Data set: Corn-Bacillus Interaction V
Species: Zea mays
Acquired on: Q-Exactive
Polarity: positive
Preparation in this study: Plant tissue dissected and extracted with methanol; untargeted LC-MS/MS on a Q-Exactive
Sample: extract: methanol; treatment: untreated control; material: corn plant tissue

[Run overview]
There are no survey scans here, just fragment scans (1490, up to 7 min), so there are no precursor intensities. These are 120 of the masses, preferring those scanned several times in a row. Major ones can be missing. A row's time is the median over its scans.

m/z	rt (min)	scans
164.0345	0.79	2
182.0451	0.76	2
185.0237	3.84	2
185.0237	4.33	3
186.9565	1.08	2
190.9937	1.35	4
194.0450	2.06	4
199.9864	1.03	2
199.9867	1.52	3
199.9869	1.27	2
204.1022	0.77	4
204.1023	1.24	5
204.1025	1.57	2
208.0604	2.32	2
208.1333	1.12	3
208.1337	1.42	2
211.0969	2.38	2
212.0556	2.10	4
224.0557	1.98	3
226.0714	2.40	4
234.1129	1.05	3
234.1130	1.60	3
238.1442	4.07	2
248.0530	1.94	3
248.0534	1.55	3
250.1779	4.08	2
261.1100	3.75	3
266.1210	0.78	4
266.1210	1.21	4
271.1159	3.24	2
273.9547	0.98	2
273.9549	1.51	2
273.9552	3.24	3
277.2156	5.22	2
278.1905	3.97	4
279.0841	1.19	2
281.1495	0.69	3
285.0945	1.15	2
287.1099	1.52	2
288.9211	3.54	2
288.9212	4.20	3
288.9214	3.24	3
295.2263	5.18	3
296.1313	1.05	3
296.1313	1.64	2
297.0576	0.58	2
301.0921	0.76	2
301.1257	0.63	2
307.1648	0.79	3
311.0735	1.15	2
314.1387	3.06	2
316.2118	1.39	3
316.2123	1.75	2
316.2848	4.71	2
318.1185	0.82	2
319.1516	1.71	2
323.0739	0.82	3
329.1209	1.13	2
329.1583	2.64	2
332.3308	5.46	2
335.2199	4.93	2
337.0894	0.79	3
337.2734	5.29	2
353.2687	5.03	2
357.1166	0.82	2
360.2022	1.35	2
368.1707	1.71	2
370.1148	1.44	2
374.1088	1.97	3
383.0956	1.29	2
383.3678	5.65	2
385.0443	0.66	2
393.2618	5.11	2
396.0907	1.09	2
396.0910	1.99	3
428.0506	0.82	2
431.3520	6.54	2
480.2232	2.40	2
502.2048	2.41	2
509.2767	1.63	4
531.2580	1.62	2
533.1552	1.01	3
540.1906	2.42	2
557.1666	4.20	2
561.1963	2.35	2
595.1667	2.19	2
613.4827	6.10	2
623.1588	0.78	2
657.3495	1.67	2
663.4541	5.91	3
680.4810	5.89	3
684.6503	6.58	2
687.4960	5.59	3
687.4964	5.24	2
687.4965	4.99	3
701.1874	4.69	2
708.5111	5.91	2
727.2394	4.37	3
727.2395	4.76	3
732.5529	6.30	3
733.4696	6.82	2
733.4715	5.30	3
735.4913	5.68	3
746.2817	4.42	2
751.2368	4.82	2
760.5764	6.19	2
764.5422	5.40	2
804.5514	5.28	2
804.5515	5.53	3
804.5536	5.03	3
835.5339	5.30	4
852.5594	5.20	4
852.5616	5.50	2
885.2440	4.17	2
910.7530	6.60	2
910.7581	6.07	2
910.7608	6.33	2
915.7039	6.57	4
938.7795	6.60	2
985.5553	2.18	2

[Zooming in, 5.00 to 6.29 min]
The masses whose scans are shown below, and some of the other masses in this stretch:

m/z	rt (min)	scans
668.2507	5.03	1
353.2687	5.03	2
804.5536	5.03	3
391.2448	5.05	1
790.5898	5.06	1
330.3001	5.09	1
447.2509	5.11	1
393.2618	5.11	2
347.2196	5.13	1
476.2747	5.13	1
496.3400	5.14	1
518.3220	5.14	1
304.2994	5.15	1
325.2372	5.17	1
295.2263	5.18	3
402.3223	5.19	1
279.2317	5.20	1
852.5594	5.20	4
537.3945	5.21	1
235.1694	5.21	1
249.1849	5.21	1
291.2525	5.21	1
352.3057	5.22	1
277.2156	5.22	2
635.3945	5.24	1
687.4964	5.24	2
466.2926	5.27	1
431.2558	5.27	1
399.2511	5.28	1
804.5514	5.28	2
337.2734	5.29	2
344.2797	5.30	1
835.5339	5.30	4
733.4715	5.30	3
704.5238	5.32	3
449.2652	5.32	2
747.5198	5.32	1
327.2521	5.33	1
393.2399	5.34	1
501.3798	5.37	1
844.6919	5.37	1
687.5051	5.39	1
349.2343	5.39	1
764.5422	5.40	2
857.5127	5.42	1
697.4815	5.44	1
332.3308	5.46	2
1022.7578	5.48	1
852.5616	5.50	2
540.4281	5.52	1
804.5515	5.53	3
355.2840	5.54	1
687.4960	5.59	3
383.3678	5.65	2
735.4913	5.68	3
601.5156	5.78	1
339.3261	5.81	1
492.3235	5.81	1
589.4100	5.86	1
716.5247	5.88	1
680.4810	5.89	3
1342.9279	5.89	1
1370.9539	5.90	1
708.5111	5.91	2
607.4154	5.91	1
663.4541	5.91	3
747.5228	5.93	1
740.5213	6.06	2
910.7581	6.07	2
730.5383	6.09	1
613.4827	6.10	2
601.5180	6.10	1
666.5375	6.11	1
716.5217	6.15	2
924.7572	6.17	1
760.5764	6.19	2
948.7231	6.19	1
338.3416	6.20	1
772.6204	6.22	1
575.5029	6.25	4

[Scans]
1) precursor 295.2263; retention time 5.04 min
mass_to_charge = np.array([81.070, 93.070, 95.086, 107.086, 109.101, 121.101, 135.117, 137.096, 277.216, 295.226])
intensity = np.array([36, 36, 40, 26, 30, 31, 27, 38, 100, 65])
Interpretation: C18H31O3+; most likely C18H30O3 as [M+H]+. No structure assigned. (p = 0.87).
Fragment ions:
m/z 81.070 C6H9+
m/z 93.070 C7H9+
m/z 95.086 C7H11+
m/z 107.086 C8H11+
m/z 109.101 C8H13+
m/z 121.101 C9H13+
m/z 135.117 C10H15+
m/z 137.096 C9H13O+
m/z 277.216 C18H29O2+
m/z 295.226 C18H31O3+ precursor

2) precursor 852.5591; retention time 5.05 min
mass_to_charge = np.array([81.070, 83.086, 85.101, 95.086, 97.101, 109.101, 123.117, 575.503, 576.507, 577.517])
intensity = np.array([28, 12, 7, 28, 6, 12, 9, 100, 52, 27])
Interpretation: Level 3: PI 34:2 | C43H79O13P | [M+NH4]+.
Fragment ions:
m/z 81.070 C6H9+
m/z 83.086 C6H11+
m/z 85.101 C6H13+
m/z 95.086 C7H11+
m/z 97.101 C7H13+
m/z 109.101 C8H13+
m/z 123.117 C9H15+
m/z 575.503 C37H67O4+
m/z 577.517 C37H69O4+

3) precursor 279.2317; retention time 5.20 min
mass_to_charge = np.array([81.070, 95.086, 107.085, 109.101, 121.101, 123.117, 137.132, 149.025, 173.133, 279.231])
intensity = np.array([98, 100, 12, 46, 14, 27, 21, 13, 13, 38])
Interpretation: Probably FA 18:3, C18H30O2, as [M+H]+. (p = 0.83).
Fragment ions:
m/z 81.070 C6H9+
m/z 95.086 C7H11+
m/z 107.085 C8H11+
m/z 109.101 C8H13+
m/z 121.101 C9H13+
m/z 123.117 C9H15+
m/z 137.132 C10H17+
m/z 279.231 C18H31O2+ precursor

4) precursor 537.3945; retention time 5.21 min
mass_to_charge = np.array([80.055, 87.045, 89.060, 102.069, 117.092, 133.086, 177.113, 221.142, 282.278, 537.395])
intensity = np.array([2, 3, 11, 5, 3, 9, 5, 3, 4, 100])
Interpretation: Tentative composition C35H53O4+. A better scan would help confirm this. (p = 0.73).
Fragment ions:
m/z 87.045 C4H7O2+
m/z 537.395 C35H53O4+ precursor

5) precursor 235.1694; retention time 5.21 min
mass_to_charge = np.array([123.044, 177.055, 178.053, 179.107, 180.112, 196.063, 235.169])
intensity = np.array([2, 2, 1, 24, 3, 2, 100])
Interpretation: Likely 3,5-Ditert-butyl-4-hydroxybenzaldehyde, CC(C)(C)c1cc(C=O)cc(C(C)(C)C)c1O (C15H22O2, [M+H]+). (p = 0.90).
Ranked candidates for C15H22O2 [M+H]+:
3,5-Ditert-butyl-4-hydroxybenzaldehyde, CC(C)(C)c1cc(C=O)cc(C(C)(C)C)c1O: 90%
3,5-Di-tert-butylsalicylaldehyde, CC(C)(C)c1cc(C=O)c(O)c(C(C)(C)C)c1: 5%
something else: 5%
Fragment ions:
m/z 123.044 C7H7O2+
m/z 179.107 C11H15O2+ from *c1cc(C=O)cc(C(C)(C)C)c1O
m/z 235.169 C15H23O2+ precursor

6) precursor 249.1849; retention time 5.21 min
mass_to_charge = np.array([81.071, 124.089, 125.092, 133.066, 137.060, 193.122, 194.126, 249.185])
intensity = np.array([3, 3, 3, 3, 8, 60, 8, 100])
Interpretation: Likely 3',5'-Bis(tert-butyl)-4'-hydroxyacetophenone, CC(=O)c1cc(C(C)(C)C)c(O)c(C(C)(C)C)c1 (C16H24O2, [M+H]+). (p = 0.85).
Ranked candidates for C16H24O2 [M+H]+:
3',5'-Bis(tert-butyl)-4'-hydroxyacetophenone, CC(=O)c1cc(C(C)(C)C)c(O)c(C(C)(C)C)c1: 85%
1-(3,5-dibutyl-4-hydroxyphenyl)ethanone, CCCCc1cc(C(C)=O)cc(CCCC)c1O: 4%
something else: 11%
Fragment ions:
m/z 81.071 C6H9+
m/z 137.060 C8H9O2+
m/z 193.122 C12H17O2+ from *c1cc(C(C)=O)cc(C(C)(C)C)c1O
m/z 249.185 C16H25O2+ precursor

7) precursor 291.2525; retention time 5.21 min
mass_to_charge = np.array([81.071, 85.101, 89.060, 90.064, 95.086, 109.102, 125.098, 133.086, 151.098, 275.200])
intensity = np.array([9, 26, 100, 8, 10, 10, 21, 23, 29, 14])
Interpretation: C16H35O4+; most likely C16H34O4 as [M+H]+. No structure assigned. (p = 0.92). Class: Organooxygen compounds.
Fragment ions:
m/z 81.071 C6H9+
m/z 85.101 C6H13+
m/z 95.086 C7H11+

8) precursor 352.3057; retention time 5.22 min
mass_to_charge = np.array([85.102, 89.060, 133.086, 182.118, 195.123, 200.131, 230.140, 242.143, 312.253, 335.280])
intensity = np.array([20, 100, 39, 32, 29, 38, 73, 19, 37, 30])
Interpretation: [M+NH4]+ of C18H38O5; a weak lead is 2-[2-[2-(2-decoxyethoxy)ethoxy]ethoxy]ethanol, CCCCCCCCCCOCCOCCOCCOCCO or something close to it.

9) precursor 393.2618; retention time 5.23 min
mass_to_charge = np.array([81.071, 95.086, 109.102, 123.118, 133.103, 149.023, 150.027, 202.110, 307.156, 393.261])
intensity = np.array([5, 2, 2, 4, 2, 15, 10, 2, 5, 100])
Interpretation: Fragments with one fitting formula: 123.118 C9H15+, 95.086 C7H11+, 81.071 C6H9+.

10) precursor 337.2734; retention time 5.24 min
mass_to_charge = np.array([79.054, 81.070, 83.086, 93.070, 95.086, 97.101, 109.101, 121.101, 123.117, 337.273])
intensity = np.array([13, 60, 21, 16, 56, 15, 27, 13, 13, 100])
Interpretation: A weak lead: MG 18:2, C21H38O4, [M+H-H2O]+. (p = 0.58).
Fragment ions:
m/z 79.054 C6H7+
m/z 81.070 C6H9+
m/z 83.086 C6H11+
m/z 93.070 C7H9+
m/z 95.086 C7H11+
m/z 97.101 C7H13+
m/z 109.101 C8H13+
m/z 121.101 C9H13+
m/z 123.117 C9H15+
m/z 337.273 C21H37O3+ precursor

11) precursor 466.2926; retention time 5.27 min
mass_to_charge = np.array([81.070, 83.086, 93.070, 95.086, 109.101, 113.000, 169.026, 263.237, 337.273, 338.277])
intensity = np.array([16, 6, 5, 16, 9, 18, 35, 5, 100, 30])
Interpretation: [M+NH4]+ of C22H41O7P; a weak lead is CCCCCC=CCC=CCCCCCCCC(=O)OCC(O)COP(=O)(O)OC or something close to it. (p = 0.51). Class: Glycerophospholipids.
Fragment ions:
m/z 81.070 C6H9+
m/z 83.086 C6H11+
m/z 93.070 C7H9+
m/z 95.086 C7H11+
m/z 109.101 C8H13+
m/z 113.000 CH6O4P+
m/z 169.026 C4H10O5P+
m/z 263.237 C18H31O+
m/z 337.273 C21H37O3+

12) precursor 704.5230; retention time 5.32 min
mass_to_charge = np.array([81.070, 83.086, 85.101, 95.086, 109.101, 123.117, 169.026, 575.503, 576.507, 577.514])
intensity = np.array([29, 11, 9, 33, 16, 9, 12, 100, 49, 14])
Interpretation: C38H75NO8P+; most likely C38H71O8P as [M+NH4]+. No structure assigned. (p = 0.97). Class: Glycerophospholipids.
Fragment ions:
m/z 81.070 C6H9+
m/z 83.086 C6H11+
m/z 85.101 C6H13+
m/z 95.086 C7H11+
m/z 109.101 C8H13+
m/z 123.117 C9H15+
m/z 169.026 C4H10O5P+
m/z 575.503 C37H67O4+

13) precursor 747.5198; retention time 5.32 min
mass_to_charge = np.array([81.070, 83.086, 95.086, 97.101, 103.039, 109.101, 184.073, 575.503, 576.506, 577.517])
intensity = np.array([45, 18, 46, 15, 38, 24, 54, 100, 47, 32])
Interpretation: Fragments with one fitting formula: 109.101 C8H13+, 103.039 C4H7O3+, 97.101 C7H13+, 95.086 C7H11+, 83.086 C6H11+, 81.070 C6H9+. Candidate ion formulas, none certain: C40H76O10P+, score 0.25.

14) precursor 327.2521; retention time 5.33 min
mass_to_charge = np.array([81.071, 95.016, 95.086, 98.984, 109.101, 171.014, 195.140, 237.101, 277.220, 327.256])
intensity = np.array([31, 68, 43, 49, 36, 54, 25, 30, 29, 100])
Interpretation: Fragments with one fitting formula: 109.101 C8H13+, 95.086 C7H11+, 81.071 C6H9+.

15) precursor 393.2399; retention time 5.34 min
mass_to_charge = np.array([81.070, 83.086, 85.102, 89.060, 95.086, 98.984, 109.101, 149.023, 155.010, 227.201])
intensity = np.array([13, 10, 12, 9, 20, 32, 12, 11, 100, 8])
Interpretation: Composition C19H38O6P+; not identified further. (p = 0.99). Class: Glycerophospholipids.
Fragment ions:
m/z 81.070 C6H9+
m/z 83.086 C6H11+
m/z 85.102 C6H13+
m/z 89.060 C4H9O2+
m/z 95.086 C7H11+
m/z 98.984 H4O4P+
m/z 109.101 C8H13+
m/z 149.023 C8H5O3+
m/z 155.010 C3H8O5P+
m/z 227.201 C14H27O2+

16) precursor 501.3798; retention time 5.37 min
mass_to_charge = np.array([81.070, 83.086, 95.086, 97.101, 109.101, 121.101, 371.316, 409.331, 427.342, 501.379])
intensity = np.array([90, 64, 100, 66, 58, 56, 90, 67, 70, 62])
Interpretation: Candidate ion formulas, none certain: C28H53O7+, score 0.87; C29H49N4O3+, score 0.12. Top candidate: [M+H]+ of C28H52O7. Under C28H53O7+: assigned ions: 427.342 C25H47O5+, 409.331 C25H45O4+, 371.316 C22H43O4+, 121.101 C9H13+, 109.101 C8H13+, 97.101 C7H13+, 95.086 C7H11+, 83.086 C6H11+, 81.070 C6H9+.

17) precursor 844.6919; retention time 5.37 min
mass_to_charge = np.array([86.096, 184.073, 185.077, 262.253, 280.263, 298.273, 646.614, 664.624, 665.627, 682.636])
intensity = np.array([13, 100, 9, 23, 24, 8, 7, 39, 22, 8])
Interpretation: Fragments with one fitting formula: 86.096 C5H12N+.

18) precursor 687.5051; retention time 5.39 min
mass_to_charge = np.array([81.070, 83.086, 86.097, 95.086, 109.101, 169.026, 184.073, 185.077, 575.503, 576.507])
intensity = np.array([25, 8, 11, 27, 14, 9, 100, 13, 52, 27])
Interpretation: Fragments with one fitting formula: 109.101 C8H13+, 95.086 C7H11+, 86.097 C5H12N+, 83.086 C6H11+, 81.070 C6H9+. Candidate ion formulas, none certain: C37H72N2O7P+, score 0.10.

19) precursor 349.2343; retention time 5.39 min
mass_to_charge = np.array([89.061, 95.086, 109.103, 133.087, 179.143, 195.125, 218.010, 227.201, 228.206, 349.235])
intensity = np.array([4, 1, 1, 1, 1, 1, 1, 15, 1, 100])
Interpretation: Tentative composition C19H34NaO4+. Another ion of the same compound would help confirm this. (p = 0.70).
Fragment ions:
m/z 95.086 C7H11+
m/z 179.143 C12H19O+
m/z 227.201 C14H27O2+
m/z 349.235 C19H34NaO4+ precursor

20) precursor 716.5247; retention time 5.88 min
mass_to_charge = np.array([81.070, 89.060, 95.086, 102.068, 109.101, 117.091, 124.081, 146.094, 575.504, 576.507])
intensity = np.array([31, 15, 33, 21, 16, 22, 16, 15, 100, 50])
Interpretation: [M+H]+ of PE 34:2, C39H74NO8P (rule-based lipid annotation).
Fragment ions:
m/z 81.070 C6H9+
m/z 95.086 C7H11+
m/z 109.101 C8H13+
m/z 117.091 C6H13O2+
m/z 575.504 C37H67O4+

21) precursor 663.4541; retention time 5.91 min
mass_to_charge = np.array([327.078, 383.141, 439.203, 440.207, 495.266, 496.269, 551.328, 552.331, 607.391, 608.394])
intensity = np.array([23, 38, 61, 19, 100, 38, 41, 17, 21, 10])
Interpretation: Putatively Tris(2,4-di-tert-butylphenyl)phosphate (C42H63O4P, [M+H]+): CC(C)(C)c1ccc(OP(=O)(Oc2ccc(C(C)(C)C)cc2C(C)(C)C)Oc2ccc(C(C)(C)C)cc2C(C)(C)C)c(C(C)(C)C)c1. Compound class: Organic phosphoric acids and derivatives.
Fragment ions:
m/z 327.078 C18H16O4P+
m/z 383.141 C22H24O4P+
m/z 439.203 C26H32O4P+
m/z 495.266 C30H40O4P+
m/z 551.328 C34H48O4P+
m/z 607.391 C38H56O4P+

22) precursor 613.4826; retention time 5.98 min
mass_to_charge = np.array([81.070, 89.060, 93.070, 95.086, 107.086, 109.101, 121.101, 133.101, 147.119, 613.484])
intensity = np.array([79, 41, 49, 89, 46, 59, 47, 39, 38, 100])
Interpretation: Composition C39H65O5+; not identified further. (p = 1.00). Class: Glycerolipids.
Fragment ions:
m/z 81.070 C6H9+
m/z 93.070 C7H9+
m/z 95.086 C7H11+
m/z 107.086 C8H11+
m/z 109.101 C8H13+
m/z 121.101 C9H13+
m/z 133.101 C10H13+
m/z 613.484 C39H65O5+ precursor

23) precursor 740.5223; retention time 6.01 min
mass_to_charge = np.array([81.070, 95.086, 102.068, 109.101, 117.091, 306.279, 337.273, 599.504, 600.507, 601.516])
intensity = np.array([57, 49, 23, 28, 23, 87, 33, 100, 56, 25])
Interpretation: PE 36:4, C41H74NO8P, [M+H]+; phosphatidylethanolamine by its class-specific fragments. Only the total of carbons and double bonds is known.
Fragment ions:
m/z 81.070 C6H9+
m/z 95.086 C7H11+
m/z 109.101 C8H13+
m/z 117.091 C6H13O2+
m/z 306.279 C20H36NO+
m/z 337.273 C21H37O3+
m/z 599.504 C39H67O4+
m/z 601.516 C39H69O4+

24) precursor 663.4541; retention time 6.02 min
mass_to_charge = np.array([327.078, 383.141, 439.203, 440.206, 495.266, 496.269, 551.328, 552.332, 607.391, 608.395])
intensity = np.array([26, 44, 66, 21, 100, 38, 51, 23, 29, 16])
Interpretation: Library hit: Tris(2,4-di-tert-butylphenyl)phosphate; C42H63O4P; [M+H]+; CC(C)(C)c1ccc(OP(=O)(Oc2ccc(C(C)(C)C)cc2C(C)(C)C)Oc2ccc(C(C)(C)C)cc2C(C)(C)C)c(C(C)(C)C)c1. Compound class: Organic acids and derivatives / Organic phosphoric acids and derivatives.
Fragment ions:
m/z 327.078 C18H16O4P+
m/z 383.141 C22H24O4P+
m/z 439.203 C26H32O4P+
m/z 495.266 C30H40O4P+
m/z 551.328 C34H48O4P+
m/z 607.391 C38H56O4P+

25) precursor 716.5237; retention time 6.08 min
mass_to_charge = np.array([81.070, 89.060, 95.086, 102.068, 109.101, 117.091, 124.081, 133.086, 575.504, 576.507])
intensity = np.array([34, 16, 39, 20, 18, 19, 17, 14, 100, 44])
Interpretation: phosphatidylethanolamine; PE 34:2; C39H74NO8P; [M+H]+.
Fragment ions:
m/z 81.070 C6H9+
m/z 95.086 C7H11+
m/z 109.101 C8H13+
m/z 117.091 C6H13O2+
m/z 575.504 C37H67O4+

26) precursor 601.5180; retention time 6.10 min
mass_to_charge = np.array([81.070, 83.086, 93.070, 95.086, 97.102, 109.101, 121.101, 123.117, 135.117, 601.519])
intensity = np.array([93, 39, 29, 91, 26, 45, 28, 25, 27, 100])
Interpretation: C39H69O4+; most likely C39H70O5 as [M+H-H2O]+. No structure assigned. (p = 0.92). Class: Glycerolipids.
Fragment ions:
m/z 81.070 C6H9+
m/z 83.086 C6H11+
m/z 93.070 C7H9+
m/z 95.086 C7H11+
m/z 109.101 C8H13+
m/z 121.101 C9H13+
m/z 123.117 C9H15+
m/z 135.117 C10H15+
m/z 601.519 C39H69O4+ precursor

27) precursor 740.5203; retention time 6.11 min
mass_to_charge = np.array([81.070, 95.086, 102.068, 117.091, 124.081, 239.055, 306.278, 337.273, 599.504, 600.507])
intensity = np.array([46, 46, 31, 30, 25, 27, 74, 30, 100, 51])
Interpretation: Fragments are those of a phosphatidylethanolamine. Mass fits PE 36:4, C41H74NO8P, as [M+H]+.
Fragment ions:
m/z 81.070 C6H9+
m/z 95.086 C7H11+
m/z 117.091 C6H13O2+
m/z 306.278 C20H36NO+
m/z 337.273 C21H37O3+
m/z 599.504 C39H67O4+

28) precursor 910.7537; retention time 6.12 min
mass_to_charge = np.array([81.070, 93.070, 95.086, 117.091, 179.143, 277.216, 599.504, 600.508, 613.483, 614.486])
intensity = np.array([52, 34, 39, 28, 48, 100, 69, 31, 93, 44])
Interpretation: Tentative composition C57H100NO7+.
Fragment ions:
m/z 81.070 C6H9+
m/z 93.070 C7H9+
m/z 95.086 C7H11+
m/z 117.091 C6H13O2+
m/z 179.143 C12H19O+
m/z 277.216 C18H29O2+
m/z 599.504 C39H67O4+
m/z 613.483 C39H65O5+

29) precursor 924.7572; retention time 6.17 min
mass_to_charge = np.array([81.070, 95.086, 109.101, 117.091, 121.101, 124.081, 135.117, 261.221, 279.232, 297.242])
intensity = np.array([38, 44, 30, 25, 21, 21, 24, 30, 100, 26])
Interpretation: Tentative composition C54H102NO10+.
Fragment ions:
m/z 81.070 C6H9+
m/z 95.086 C7H11+
m/z 109.101 C8H13+
m/z 117.091 C6H13O2+
m/z 121.101 C9H13+
m/z 135.117 C10H15+
m/z 261.221 C18H29O+
m/z 279.232 C18H31O2+
m/z 297.242 C18H33O3+

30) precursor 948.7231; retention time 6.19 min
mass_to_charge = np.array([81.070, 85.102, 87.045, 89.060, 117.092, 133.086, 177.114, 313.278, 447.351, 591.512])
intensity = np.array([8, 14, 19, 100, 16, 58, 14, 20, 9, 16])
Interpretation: Tentative composition C48H102NO16+. (p = 0.89).
Fragment ions:
m/z 81.070 C6H9+
m/z 85.102 C6H13+
m/z 87.045 C4H7O2+
m/z 89.060 C4H9O2+
m/z 133.086 C6H13O3+
m/z 177.114 C11H15NO+•
m/z 313.278 C22H35N+•

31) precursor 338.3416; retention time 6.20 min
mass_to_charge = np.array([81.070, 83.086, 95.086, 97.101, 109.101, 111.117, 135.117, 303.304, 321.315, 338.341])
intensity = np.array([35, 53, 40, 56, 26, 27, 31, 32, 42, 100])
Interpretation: C22H44NO+; most likely C22H43NO as [M+H]+. No structure assigned. (p = 0.98). Class: Fatty Acyls.
Fragment ions:
m/z 81.070 C6H9+
m/z 83.086 C6H11+
m/z 95.086 C7H11+
m/z 97.101 C7H13+
m/z 109.101 C8H13+
m/z 111.117 C8H15+
m/z 135.117 C10H15+
m/z 303.304 C22H39+
m/z 321.315 C22H41O+
m/z 338.341 C22H44NO+ precursor

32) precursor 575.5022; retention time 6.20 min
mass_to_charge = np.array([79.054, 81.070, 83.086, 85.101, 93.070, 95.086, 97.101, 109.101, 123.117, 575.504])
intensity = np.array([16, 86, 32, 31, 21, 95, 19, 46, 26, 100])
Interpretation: Tentative composition C37H67O4+. The call may need more than this one scan. (p = 0.52).
Fragment ions:
m/z 79.054 C6H7+
m/z 81.070 C6H9+
m/z 83.086 C6H11+
m/z 85.101 C6H13+
m/z 93.070 C7H9+
m/z 95.086 C7H11+
m/z 97.101 C7H13+
m/z 109.101 C8H13+
m/z 123.117 C9H15+
m/z 575.504 C37H67O4+ precursor

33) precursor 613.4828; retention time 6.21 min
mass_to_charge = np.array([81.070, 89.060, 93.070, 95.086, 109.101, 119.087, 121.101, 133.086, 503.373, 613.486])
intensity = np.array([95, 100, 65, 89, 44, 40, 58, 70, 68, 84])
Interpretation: Composition C39H65O5+; not identified further. (p = 0.97). Class: Glycerolipids.
Fragment ions:
m/z 81.070 C6H9+
m/z 93.070 C7H9+
m/z 95.086 C7H11+
m/z 109.101 C8H13+
m/z 121.101 C9H13+
m/z 503.373 C31H51O5+
m/z 613.486 C39H65O5+ precursor

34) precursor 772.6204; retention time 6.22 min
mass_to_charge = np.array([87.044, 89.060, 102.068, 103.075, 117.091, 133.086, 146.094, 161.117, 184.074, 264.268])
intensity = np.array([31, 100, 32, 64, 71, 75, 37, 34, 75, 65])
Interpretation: Lipid: PC O-36:2 (C44H86NO7P, [M+H]+).
Fragment ions:
m/z 87.044 C4H7O2+
m/z 103.075 C5H11O2+
m/z 117.091 C6H13O2+
m/z 161.117 C8H17O3+
m/z 184.074 C5H15NO4P+
m/z 264.268 C18H34N+

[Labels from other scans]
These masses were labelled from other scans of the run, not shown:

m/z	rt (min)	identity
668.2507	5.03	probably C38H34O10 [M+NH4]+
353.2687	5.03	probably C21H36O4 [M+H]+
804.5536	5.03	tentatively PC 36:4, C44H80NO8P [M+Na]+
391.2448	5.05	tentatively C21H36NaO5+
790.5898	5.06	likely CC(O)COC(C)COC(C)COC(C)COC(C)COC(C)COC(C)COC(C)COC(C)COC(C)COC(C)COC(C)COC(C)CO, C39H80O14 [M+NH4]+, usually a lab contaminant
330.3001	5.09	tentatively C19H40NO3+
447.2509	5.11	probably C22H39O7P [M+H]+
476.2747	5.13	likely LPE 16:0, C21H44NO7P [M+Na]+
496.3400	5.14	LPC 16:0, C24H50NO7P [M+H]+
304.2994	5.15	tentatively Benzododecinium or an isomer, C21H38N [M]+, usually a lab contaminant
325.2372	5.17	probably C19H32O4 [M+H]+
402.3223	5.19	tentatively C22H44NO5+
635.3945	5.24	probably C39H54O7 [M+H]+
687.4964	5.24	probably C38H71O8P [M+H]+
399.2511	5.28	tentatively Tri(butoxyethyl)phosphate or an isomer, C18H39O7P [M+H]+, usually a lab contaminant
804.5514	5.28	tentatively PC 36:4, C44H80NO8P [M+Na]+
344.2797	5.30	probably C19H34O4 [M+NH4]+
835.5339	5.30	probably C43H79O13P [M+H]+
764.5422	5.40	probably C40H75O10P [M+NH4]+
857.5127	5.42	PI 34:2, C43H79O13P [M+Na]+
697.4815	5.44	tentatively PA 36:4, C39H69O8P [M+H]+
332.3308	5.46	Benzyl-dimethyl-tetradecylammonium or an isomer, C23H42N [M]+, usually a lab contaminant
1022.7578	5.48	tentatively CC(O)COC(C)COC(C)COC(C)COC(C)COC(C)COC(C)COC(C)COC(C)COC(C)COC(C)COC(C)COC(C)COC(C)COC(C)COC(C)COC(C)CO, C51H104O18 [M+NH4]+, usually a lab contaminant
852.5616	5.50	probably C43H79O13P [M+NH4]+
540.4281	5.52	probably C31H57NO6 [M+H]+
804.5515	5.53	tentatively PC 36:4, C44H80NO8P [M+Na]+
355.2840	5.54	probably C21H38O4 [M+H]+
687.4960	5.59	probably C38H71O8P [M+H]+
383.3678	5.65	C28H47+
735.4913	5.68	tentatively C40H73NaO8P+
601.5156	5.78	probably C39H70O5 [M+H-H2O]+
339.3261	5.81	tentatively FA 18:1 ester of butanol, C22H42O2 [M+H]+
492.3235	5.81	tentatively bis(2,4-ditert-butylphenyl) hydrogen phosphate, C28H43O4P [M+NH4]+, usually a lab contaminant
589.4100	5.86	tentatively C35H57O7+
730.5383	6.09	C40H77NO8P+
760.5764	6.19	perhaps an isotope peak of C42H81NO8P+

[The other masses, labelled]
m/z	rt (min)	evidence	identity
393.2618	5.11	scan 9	unlabelled
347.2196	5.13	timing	probably [M+Na]+ of the molecule that gives 325.2372 (C19H32O4)
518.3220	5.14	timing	probably [M+Na]+ of the molecule that gives 496.3400 (LPC 16:0)
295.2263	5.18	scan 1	probably C18H30O3 [M+H]+
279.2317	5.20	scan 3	likely FA 18:3, C18H30O2 [M+H]+
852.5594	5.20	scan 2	PI 34:2, C43H79O13P [M+NH4]+
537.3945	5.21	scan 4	tentatively C35H53O4+
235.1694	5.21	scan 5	likely 3,5-Ditert-butyl-4-hydroxybenzaldehyde, C15H22O2 [M+H]+, usually a lab contaminant
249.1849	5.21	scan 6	likely 3',5'-Bis(tert-butyl)-4'-hydroxyacetophenone, C16H24O2 [M+H]+, usually a lab contaminant
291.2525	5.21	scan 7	probably C16H34O4 [M+H]+
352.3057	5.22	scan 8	tentatively 2-[2-[2-(2-decoxyethoxy)ethoxy]ethoxy]ethanol or an isomer, C18H38O5 [M+NH4]+, usually a lab contaminant
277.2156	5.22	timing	probably [M+H-H2O]+ of the molecule that gives 295.2263 (C18H30O3)
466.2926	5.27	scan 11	tentatively CCCCCC=CCC=CCCCCCCCC(=O)OCC(O)COP(=O)(O)OC or an isomer, C22H41O7P [M+NH4]+
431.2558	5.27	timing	probably [M+H-H2O]+ of the molecule that gives 466.2926 (tentatively CCCCCC=CCC=CCCCCCCCC(=O)OCC(O)COP(=O)(O)OC or an isomer)
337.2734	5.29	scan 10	tentatively MG 18:2, C21H38O4 [M+H-H2O]+
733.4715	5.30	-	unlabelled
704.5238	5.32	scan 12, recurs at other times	probably C38H71O8P [M+NH4]+ (perhaps background, or a peak's tail)
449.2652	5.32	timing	probably [M+H]+ of the molecule that gives 466.2926 (tentatively CCCCCC=CCC=CCCCCCCCC(=O)OCC(O)COP(=O)(O)OC or an isomer)
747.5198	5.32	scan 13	unlabelled
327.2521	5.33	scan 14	unlabelled
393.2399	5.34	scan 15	C19H38O6P+
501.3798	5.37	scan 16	unlabelled
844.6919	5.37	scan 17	unlabelled
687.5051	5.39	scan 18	unlabelled
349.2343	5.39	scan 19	tentatively C19H34NaO4+
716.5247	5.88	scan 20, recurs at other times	PE 34:2, C39H74NO8P [M+H]+ (perhaps background, or a peak's tail)
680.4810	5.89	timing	probably [M+NH4]+ of the molecule that gives 663.4541 (putatively Tris(2,4-di-tert-butylphenyl)phosphate), usually a lab contaminant
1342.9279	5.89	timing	probably [2M+NH4]+ of the molecule that gives 663.4541 (putatively Tris(2,4-di-tert-butylphenyl)phosphate), usually a lab contaminant
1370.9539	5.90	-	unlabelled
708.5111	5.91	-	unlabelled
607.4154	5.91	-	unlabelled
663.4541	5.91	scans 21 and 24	putatively Tris(2,4-di-tert-butylphenyl)phosphate, C42H63O4P [M+H]+, usually a lab contaminant
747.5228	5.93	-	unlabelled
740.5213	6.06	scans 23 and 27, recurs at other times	PE 36:4, C41H74NO8P [M+H]+ (perhaps background, or a peak's tail)
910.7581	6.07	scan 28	tentatively C57H100NO7+
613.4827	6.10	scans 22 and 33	C39H65O5+
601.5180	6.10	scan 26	probably C39H70O5 [M+H-H2O]+
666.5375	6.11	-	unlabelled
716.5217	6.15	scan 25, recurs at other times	PE 34:2, C39H74NO8P [M+H]+ (perhaps background, or a peak's tail)
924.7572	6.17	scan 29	tentatively C54H102NO10+
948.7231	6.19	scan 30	tentatively C48H102NO16+
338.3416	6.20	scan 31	probably C22H43NO [M+H]+
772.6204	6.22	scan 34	PC O-36:2, C44H86NO7P [M+H]+
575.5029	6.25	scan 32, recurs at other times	tentatively C37H67O4+ (perhaps background, or a peak's tail)

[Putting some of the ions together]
- At 5.14 min, 2 masses probably come from one molecule, LPC 16:0 (C24H50NO7P): 496.3400 [M+H]+ and 518.3220 [M+Na]+.
- At 5.17 min, 2 masses probably come from one molecule, C19H32O4: 325.2372 [M+H]+ and 347.2196 [M+Na]+.
- At 5.18 min, 2 masses probably come from one molecule, C18H30O3: 295.2263 [M+H]+ and 277.2156 [M+H-H2O]+.
- At 5.27 min, 3 masses probably come from one molecule, tentatively CCCCCC=CCC=CCCCCCCCC(=O)OCC(O)COP(=O)(O)OC or an isomer (C22H41O7P): 466.2926 [M+NH4]+, 449.2652 [M+H]+ and 431.2558 [M+H-H2O]+.
- At 5.91 min, 3 masses probably come from one molecule, putatively Tris(2,4-di-tert-butylphenyl)phosphate (C42H63O4P), usually a lab contaminant: 663.4541 [M+H]+, 680.4810 [M+NH4]+ and 1342.9279 [2M+NH4]+.